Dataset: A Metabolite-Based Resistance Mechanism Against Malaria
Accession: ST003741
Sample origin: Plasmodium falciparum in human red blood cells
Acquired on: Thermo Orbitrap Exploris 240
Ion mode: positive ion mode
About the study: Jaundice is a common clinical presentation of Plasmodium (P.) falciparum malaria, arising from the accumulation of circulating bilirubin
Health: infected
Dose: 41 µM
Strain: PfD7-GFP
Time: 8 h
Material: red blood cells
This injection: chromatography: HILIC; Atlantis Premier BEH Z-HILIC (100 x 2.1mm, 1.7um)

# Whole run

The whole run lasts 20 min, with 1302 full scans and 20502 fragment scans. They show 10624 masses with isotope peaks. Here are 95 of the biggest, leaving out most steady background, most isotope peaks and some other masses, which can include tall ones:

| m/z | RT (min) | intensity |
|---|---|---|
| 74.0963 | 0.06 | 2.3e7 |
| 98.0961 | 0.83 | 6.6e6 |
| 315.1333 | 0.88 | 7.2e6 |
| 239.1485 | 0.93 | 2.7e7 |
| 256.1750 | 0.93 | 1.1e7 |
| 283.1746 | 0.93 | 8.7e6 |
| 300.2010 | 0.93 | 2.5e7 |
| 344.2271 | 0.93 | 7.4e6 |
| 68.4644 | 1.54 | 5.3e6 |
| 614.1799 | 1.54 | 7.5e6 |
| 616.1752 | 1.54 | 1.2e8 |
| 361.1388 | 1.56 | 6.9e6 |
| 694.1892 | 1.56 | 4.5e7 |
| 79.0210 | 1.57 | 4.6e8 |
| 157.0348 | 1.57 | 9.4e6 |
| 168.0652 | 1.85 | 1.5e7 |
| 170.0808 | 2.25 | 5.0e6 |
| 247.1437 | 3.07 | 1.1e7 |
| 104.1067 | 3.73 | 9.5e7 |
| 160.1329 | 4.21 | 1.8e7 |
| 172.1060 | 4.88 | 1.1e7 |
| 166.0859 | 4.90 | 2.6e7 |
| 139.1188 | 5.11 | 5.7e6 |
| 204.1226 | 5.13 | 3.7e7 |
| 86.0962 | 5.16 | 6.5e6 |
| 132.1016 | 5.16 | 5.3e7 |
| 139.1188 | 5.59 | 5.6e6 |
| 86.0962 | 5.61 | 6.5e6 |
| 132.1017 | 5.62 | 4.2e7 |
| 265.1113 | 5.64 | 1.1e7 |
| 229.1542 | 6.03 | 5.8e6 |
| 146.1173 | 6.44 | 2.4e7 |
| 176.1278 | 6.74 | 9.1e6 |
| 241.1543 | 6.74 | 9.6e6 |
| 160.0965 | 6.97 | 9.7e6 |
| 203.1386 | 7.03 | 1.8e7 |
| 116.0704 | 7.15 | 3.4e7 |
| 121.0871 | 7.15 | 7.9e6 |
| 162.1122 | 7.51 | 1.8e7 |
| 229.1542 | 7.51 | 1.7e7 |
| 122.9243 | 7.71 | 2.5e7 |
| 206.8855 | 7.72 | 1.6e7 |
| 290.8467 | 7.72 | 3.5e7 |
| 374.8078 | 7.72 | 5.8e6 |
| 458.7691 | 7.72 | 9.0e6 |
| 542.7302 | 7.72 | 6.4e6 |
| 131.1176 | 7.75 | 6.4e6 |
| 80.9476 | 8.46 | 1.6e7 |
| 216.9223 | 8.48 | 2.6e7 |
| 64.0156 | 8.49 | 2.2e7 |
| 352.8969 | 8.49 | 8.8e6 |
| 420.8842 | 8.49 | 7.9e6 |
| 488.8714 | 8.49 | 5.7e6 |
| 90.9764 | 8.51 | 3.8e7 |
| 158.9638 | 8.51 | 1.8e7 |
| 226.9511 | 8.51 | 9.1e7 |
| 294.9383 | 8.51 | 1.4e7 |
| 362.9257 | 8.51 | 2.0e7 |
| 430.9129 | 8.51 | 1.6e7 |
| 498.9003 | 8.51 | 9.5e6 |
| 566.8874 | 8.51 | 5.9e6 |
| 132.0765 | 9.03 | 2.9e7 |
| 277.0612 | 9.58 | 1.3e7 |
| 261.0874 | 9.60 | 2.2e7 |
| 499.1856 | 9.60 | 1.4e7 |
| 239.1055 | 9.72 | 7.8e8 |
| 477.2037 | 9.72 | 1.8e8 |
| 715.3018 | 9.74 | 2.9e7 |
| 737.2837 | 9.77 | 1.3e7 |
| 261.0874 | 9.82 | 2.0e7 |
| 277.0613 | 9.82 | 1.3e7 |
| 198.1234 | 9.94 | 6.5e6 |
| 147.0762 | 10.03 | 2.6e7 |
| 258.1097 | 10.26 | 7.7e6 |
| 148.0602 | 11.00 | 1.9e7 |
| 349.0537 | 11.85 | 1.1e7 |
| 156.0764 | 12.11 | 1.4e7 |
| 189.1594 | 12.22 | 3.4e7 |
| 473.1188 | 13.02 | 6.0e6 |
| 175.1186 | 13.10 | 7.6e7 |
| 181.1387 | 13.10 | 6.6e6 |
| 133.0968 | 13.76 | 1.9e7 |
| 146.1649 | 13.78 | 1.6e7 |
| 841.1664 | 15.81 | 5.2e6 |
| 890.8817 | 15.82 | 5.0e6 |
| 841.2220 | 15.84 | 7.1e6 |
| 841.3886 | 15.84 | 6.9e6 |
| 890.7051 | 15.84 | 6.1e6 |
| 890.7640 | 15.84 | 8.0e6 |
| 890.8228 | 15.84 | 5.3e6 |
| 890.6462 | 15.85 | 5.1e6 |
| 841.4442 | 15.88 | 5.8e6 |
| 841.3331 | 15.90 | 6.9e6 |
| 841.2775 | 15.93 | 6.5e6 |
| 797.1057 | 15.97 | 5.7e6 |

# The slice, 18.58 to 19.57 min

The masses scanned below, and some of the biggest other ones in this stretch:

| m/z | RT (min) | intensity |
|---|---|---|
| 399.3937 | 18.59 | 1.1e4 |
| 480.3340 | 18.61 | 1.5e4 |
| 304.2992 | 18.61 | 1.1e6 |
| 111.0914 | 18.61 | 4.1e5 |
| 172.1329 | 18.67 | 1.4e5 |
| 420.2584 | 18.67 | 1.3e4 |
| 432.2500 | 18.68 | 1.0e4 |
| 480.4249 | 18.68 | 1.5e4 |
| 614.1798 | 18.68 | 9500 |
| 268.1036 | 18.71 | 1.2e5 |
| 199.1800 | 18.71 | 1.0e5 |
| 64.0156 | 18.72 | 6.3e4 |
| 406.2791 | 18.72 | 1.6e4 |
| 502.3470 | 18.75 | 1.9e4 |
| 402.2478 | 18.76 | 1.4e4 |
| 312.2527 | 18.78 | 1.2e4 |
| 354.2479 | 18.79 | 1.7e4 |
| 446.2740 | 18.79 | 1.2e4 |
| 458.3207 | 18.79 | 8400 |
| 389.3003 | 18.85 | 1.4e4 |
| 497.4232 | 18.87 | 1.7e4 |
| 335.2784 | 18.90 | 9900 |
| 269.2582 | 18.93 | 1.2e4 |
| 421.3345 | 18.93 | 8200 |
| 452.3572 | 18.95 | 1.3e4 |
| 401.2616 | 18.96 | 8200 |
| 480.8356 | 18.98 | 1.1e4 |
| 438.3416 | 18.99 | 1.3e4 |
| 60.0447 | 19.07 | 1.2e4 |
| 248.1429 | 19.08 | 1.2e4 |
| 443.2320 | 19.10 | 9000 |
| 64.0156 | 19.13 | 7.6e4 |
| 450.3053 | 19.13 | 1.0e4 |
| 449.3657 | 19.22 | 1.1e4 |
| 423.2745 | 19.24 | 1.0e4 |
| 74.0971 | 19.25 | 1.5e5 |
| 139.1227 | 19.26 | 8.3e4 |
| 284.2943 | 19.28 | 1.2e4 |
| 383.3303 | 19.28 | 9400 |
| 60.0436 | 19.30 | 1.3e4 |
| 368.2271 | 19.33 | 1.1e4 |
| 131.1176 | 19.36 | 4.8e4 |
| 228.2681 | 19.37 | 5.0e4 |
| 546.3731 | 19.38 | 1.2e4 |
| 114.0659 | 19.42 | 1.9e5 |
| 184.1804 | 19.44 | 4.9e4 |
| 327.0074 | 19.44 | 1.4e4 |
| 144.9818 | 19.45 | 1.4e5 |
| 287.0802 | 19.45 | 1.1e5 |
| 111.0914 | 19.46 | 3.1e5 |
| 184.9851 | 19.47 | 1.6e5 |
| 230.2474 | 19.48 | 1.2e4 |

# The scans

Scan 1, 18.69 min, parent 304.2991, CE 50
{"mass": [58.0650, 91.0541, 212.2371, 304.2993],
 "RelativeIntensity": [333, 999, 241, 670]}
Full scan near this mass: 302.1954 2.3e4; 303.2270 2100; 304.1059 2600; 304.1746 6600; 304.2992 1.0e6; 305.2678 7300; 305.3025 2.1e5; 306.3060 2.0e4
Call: Benzododecinium, CCCCCCCCCCCC[N+](C)(C)Cc1ccccc1 or a close isomer (C21H38N, [M]+). Confidence 0.97. Likely class: Benzene and substituted derivatives.
Assigned peaks: m/z 58.0650 C3H8N+; m/z 91.0541 C7H7+; m/z 212.2371 C14H30N+; m/z 304.2993 precursor

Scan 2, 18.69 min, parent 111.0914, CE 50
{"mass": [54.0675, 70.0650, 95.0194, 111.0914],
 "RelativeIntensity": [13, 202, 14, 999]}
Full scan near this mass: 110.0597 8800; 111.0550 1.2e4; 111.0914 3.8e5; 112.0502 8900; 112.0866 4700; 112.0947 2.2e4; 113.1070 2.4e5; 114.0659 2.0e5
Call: Composition C6H11N2+; not identified further. Confidence 0.99.
Assigned peaks: m/z 70.0650 C4H8N+; m/z 111.0914 precursor

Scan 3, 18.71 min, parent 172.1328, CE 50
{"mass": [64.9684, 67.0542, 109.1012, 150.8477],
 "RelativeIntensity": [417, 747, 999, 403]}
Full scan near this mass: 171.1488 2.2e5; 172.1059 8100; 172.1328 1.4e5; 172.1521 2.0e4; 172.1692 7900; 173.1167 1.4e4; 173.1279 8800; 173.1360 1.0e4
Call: Composition C9H18NO2+; not identified further. Confidence 0.99.
Assigned peaks: m/z 67.0542 C5H7+; m/z 109.1012 C8H13+

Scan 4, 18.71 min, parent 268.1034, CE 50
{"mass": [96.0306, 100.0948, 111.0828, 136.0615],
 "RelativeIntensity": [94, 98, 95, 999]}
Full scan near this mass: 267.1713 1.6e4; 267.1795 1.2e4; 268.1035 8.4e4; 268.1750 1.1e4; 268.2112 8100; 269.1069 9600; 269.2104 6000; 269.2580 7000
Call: Composition C10H14N5O4+; not identified further. Confidence 0.99.
Assigned peaks: m/z 136.0615 C5H6N5+
Candidates for C10H13N5O4 [M+H]+, with the chance of each: 2-(hydroxymethyl)-5-(2-imino-1H-purin-9-yl)oxolane-3,4-diol, N=c1nc2c(c[nH]1)ncn2C1OC(CO)C(O)C1O, p=15%; Adenosine, Nc1ncnc2c1ncn2C1OC(CO)C(O)C1O, p=5%; 2-(6-aminopurin-9-yl)oxane-3,4,5-triol, Nc1ncnc2c1ncn2C1OCC(O)C(O)C1O, p=5%; something else, p=75%

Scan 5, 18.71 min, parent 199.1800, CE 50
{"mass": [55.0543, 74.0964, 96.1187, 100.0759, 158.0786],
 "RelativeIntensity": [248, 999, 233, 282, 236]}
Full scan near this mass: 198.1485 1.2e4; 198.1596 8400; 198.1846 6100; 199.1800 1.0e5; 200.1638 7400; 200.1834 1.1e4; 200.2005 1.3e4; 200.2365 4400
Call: Ion C11H23N2O+, likely [M+H]+ of C11H22N2O; structure open. Confidence 0.91. Likely class: Organic carbonic acids and derivatives.
Assigned peaks: m/z 55.0543 C4H7+; m/z 74.0964 C4H12N+; m/z 100.0759 C5H10NO+
Candidates for C11H22N2O [M+H]+, with the chance of each: 3-cyclohexyl-1,1-diethylurea, CCN(CC)C(=O)NC1CCCCC1, p=44%; something else, p=56%

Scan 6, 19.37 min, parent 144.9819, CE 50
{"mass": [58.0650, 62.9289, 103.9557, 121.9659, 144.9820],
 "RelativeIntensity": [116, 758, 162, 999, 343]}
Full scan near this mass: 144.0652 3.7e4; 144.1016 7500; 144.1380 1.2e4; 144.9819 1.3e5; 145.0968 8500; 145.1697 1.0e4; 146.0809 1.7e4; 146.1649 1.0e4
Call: Reads as inorganic or metal-containing ion. Confidence 0.80.

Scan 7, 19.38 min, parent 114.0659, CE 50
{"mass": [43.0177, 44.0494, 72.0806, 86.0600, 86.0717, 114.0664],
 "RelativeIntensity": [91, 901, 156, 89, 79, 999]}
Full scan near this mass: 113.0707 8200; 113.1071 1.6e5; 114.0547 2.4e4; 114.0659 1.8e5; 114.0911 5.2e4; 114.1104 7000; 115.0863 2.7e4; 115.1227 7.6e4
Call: [M+H]+ of C4H7N3O, probably Creatinine, CN1CC(=O)NC1=N. Confidence 0.87. Likely class: Carboxylic acids and derivatives.
Assigned peaks: m/z 43.0177 C2H3O+; m/z 44.0494 C2H6N+; m/z 86.0717 C3H8N3+; m/z 114.0664 precursor
Candidates for C4H7N3O [M+H]+, with the chance of each: Creatinine, CN1CC(=O)NC1=N, p=87%; something else, p=13%

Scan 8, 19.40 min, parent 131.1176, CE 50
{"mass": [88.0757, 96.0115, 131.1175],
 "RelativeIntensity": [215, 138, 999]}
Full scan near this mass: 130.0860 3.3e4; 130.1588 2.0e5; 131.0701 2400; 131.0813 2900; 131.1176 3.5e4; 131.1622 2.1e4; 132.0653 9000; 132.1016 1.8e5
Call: Ion C6H15N2O+, likely [M+H]+ of C6H14N2O; structure open. A better scan would help confirm this. Confidence 0.77.
Assigned peaks: m/z 88.0757 C4H10NO+; m/z 131.1175 precursor

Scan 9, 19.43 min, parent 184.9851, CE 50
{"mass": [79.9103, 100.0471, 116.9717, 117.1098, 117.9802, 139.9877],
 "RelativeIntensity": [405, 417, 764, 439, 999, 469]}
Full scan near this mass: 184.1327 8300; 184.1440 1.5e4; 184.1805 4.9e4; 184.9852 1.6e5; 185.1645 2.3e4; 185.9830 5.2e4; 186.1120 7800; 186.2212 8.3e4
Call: Reads as inorganic or metal-containing ion. Confidence 0.65.

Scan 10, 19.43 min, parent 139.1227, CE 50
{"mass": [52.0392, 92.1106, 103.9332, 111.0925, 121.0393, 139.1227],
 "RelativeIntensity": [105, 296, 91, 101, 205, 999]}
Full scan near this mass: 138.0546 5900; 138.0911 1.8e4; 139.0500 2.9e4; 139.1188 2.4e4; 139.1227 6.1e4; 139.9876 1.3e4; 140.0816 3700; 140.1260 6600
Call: Composition C8H15N2+; not identified further. A better scan would help confirm this.

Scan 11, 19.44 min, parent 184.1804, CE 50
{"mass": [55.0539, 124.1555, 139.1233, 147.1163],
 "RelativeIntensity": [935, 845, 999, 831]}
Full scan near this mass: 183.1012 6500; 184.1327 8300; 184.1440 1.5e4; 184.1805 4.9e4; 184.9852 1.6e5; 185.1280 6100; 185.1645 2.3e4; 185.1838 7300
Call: Ion C10H22N3+, likely [M+H]+ of C10H21N3; structure open. Confidence 0.75.
Assigned peaks: m/z 55.0539 C4H7+; m/z 139.1233 C8H15N2+
Candidates for C10H21N3 [M+H]+, with the chance of each: N-amino-N'-ethylcycloheptanecarboximidamide, CCN=C(NN)C1CCCCCC1, p=7%; 2-[(1-methyl-5-propylpyrrolidin-2-ylidene)amino]ethanamine, CCCC1CCC(=NCCN)N1C, p=3%; something else, p=90%

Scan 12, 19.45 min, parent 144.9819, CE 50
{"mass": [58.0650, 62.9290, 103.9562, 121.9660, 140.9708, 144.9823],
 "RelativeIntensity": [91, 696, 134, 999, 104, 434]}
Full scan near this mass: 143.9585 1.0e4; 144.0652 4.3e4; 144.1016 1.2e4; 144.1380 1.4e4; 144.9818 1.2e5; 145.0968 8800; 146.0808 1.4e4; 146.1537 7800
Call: Reads as inorganic or metal-containing ion. Confidence 0.65.

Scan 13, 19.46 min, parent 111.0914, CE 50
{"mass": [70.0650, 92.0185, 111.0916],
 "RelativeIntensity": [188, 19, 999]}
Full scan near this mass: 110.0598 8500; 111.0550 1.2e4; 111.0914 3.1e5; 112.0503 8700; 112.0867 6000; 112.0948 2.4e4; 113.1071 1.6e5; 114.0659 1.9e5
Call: Composition C6H11N2+; not identified further. A better scan would help confirm this. Confidence 0.97.
Assigned peaks: m/z 70.0650 C4H8N+; m/z 111.0916 precursor

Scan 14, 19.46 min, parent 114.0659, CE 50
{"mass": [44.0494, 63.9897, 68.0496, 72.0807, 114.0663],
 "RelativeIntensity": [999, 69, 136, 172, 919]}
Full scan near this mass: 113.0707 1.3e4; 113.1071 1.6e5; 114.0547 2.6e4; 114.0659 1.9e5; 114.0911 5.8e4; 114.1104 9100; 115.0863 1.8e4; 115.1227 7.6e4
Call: Ion C4H8N3O+, likely [M+H]+ of C4H7N3O; structure open. Confidence 0.83.
Assigned peaks: m/z 44.0494 C2H6N+; m/z 114.0663 precursor
Candidates for C4H7N3O [M+H]+, with the chance of each: Creatinine, CN1CC(=O)NC1=N, p=34%; something else, p=66%

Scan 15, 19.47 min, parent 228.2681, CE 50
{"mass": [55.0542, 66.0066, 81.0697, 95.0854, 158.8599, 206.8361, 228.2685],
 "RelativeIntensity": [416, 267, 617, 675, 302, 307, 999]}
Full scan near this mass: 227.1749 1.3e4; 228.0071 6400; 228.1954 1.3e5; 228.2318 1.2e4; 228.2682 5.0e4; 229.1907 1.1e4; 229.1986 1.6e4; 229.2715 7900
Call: Composition C15H34N+; not identified further. The spectrum may be mixed.

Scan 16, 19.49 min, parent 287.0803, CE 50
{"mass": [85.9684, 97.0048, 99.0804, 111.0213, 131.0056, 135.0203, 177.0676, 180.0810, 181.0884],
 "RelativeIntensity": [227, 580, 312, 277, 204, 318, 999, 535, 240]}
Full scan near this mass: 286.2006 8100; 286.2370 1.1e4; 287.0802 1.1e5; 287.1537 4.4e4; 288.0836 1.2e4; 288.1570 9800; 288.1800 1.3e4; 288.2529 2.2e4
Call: Tentative composition C9H21O6P2+. Confidence 0.70.
Assigned peaks: m/z 97.0048 CH6O3P+; m/z 99.0804 C6H11O+; m/z 111.0213 C2H8O3P+; m/z 135.0203 C4H8O3P+; m/z 177.0676 C7H14O3P+
Candidates for C9H20O6P2 [M+H]+, with the chance of each: CCC1(COP(C)(=O)OC)COP(C)(=O)OC1, p=26%; something else, p=74%

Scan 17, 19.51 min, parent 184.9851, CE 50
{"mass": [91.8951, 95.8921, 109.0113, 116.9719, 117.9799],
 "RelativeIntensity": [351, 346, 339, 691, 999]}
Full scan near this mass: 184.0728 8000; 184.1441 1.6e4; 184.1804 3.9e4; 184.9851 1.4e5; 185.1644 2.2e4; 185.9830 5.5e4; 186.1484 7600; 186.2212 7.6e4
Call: Reads as inorganic or metal-containing ion. Confidence 0.65.

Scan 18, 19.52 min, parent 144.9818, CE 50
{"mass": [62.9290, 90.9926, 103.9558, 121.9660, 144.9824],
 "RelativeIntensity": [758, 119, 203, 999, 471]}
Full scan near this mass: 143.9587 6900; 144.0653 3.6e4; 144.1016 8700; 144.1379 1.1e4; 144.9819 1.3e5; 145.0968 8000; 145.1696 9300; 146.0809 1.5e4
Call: Reads as inorganic or metal-containing ion. Confidence 0.65.

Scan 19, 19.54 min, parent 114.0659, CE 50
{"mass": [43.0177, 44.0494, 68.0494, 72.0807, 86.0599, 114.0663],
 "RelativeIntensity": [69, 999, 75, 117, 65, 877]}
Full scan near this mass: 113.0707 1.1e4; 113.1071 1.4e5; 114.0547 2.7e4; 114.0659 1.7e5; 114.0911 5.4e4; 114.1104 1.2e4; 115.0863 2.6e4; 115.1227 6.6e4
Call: [M+H]+ of C4H7N3O, probably Creatinine, CN1CC(=O)NC1=N. Confidence 0.86. Likely class: Carboxylic acids and derivatives.
Assigned peaks: m/z 43.0177 C2H3O+; m/z 44.0494 C2H6N+; m/z 114.0663 precursor
Candidates for C4H7N3O [M+H]+, with the chance of each: Creatinine, CN1CC(=O)NC1=N, p=86%; something else, p=14%

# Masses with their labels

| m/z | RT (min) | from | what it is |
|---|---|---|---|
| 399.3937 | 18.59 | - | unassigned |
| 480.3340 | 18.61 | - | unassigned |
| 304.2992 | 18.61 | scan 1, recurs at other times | Benzododecinium or an isomer, C21H38N [M]+, usually a lab contaminant (perhaps background, or a peak's tail) |
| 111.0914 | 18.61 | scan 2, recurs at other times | C6H11N2+ (perhaps background, or a peak's tail) |
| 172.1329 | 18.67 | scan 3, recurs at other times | C9H18NO2+ (perhaps background, or a peak's tail) |
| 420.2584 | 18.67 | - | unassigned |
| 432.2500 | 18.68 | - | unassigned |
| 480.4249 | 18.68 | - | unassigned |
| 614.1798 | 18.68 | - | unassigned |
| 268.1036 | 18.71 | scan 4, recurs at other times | C10H14N5O4+ (perhaps background, or a peak's tail) |
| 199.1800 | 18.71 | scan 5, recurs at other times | probably C11H22N2O [M+H]+ (perhaps background, or a peak's tail) |
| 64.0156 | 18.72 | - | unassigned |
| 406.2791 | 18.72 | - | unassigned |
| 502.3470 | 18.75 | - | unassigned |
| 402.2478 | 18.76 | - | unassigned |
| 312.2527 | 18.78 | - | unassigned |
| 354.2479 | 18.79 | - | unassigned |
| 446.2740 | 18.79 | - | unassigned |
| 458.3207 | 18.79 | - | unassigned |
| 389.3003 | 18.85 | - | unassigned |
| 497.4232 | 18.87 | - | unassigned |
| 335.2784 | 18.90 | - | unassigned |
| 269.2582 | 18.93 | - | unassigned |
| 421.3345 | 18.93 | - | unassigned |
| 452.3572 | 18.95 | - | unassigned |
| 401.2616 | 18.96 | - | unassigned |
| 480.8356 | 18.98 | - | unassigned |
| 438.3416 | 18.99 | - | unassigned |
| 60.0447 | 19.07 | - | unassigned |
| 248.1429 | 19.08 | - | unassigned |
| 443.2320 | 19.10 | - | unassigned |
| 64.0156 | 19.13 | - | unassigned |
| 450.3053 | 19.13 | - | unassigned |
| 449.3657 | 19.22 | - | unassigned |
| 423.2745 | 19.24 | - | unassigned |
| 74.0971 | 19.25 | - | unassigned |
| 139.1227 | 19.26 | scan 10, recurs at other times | probably C8H15N2+ (perhaps background, or a peak's tail) |
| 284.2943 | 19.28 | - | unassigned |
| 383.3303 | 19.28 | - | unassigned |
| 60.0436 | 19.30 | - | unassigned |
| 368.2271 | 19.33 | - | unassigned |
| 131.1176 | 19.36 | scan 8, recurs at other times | probably C6H14N2O [M+H]+ (perhaps background, or a peak's tail) |
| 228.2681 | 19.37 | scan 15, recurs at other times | probably C15H34N+ (the spectrum may be mixed) (perhaps background, or a peak's tail) |
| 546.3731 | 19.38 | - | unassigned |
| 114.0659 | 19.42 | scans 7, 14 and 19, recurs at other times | likely Creatinine, C4H7N3O [M+H]+ (perhaps background, or a peak's tail) |
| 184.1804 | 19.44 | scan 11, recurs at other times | probably C10H21N3 [M+H]+ (perhaps background, or a peak's tail) |
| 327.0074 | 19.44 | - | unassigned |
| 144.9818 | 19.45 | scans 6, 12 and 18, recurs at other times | probably an inorganic or metal-containing ion (perhaps background, or a peak's tail) |
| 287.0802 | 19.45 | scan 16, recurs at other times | tentatively C9H21O6P2+ (perhaps background, or a peak's tail) |
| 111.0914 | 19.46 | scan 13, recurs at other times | probably C6H11N2+ (perhaps background, or a peak's tail) |
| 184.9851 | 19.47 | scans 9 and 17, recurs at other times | probably an inorganic or metal-containing ion (perhaps background, or a peak's tail) |
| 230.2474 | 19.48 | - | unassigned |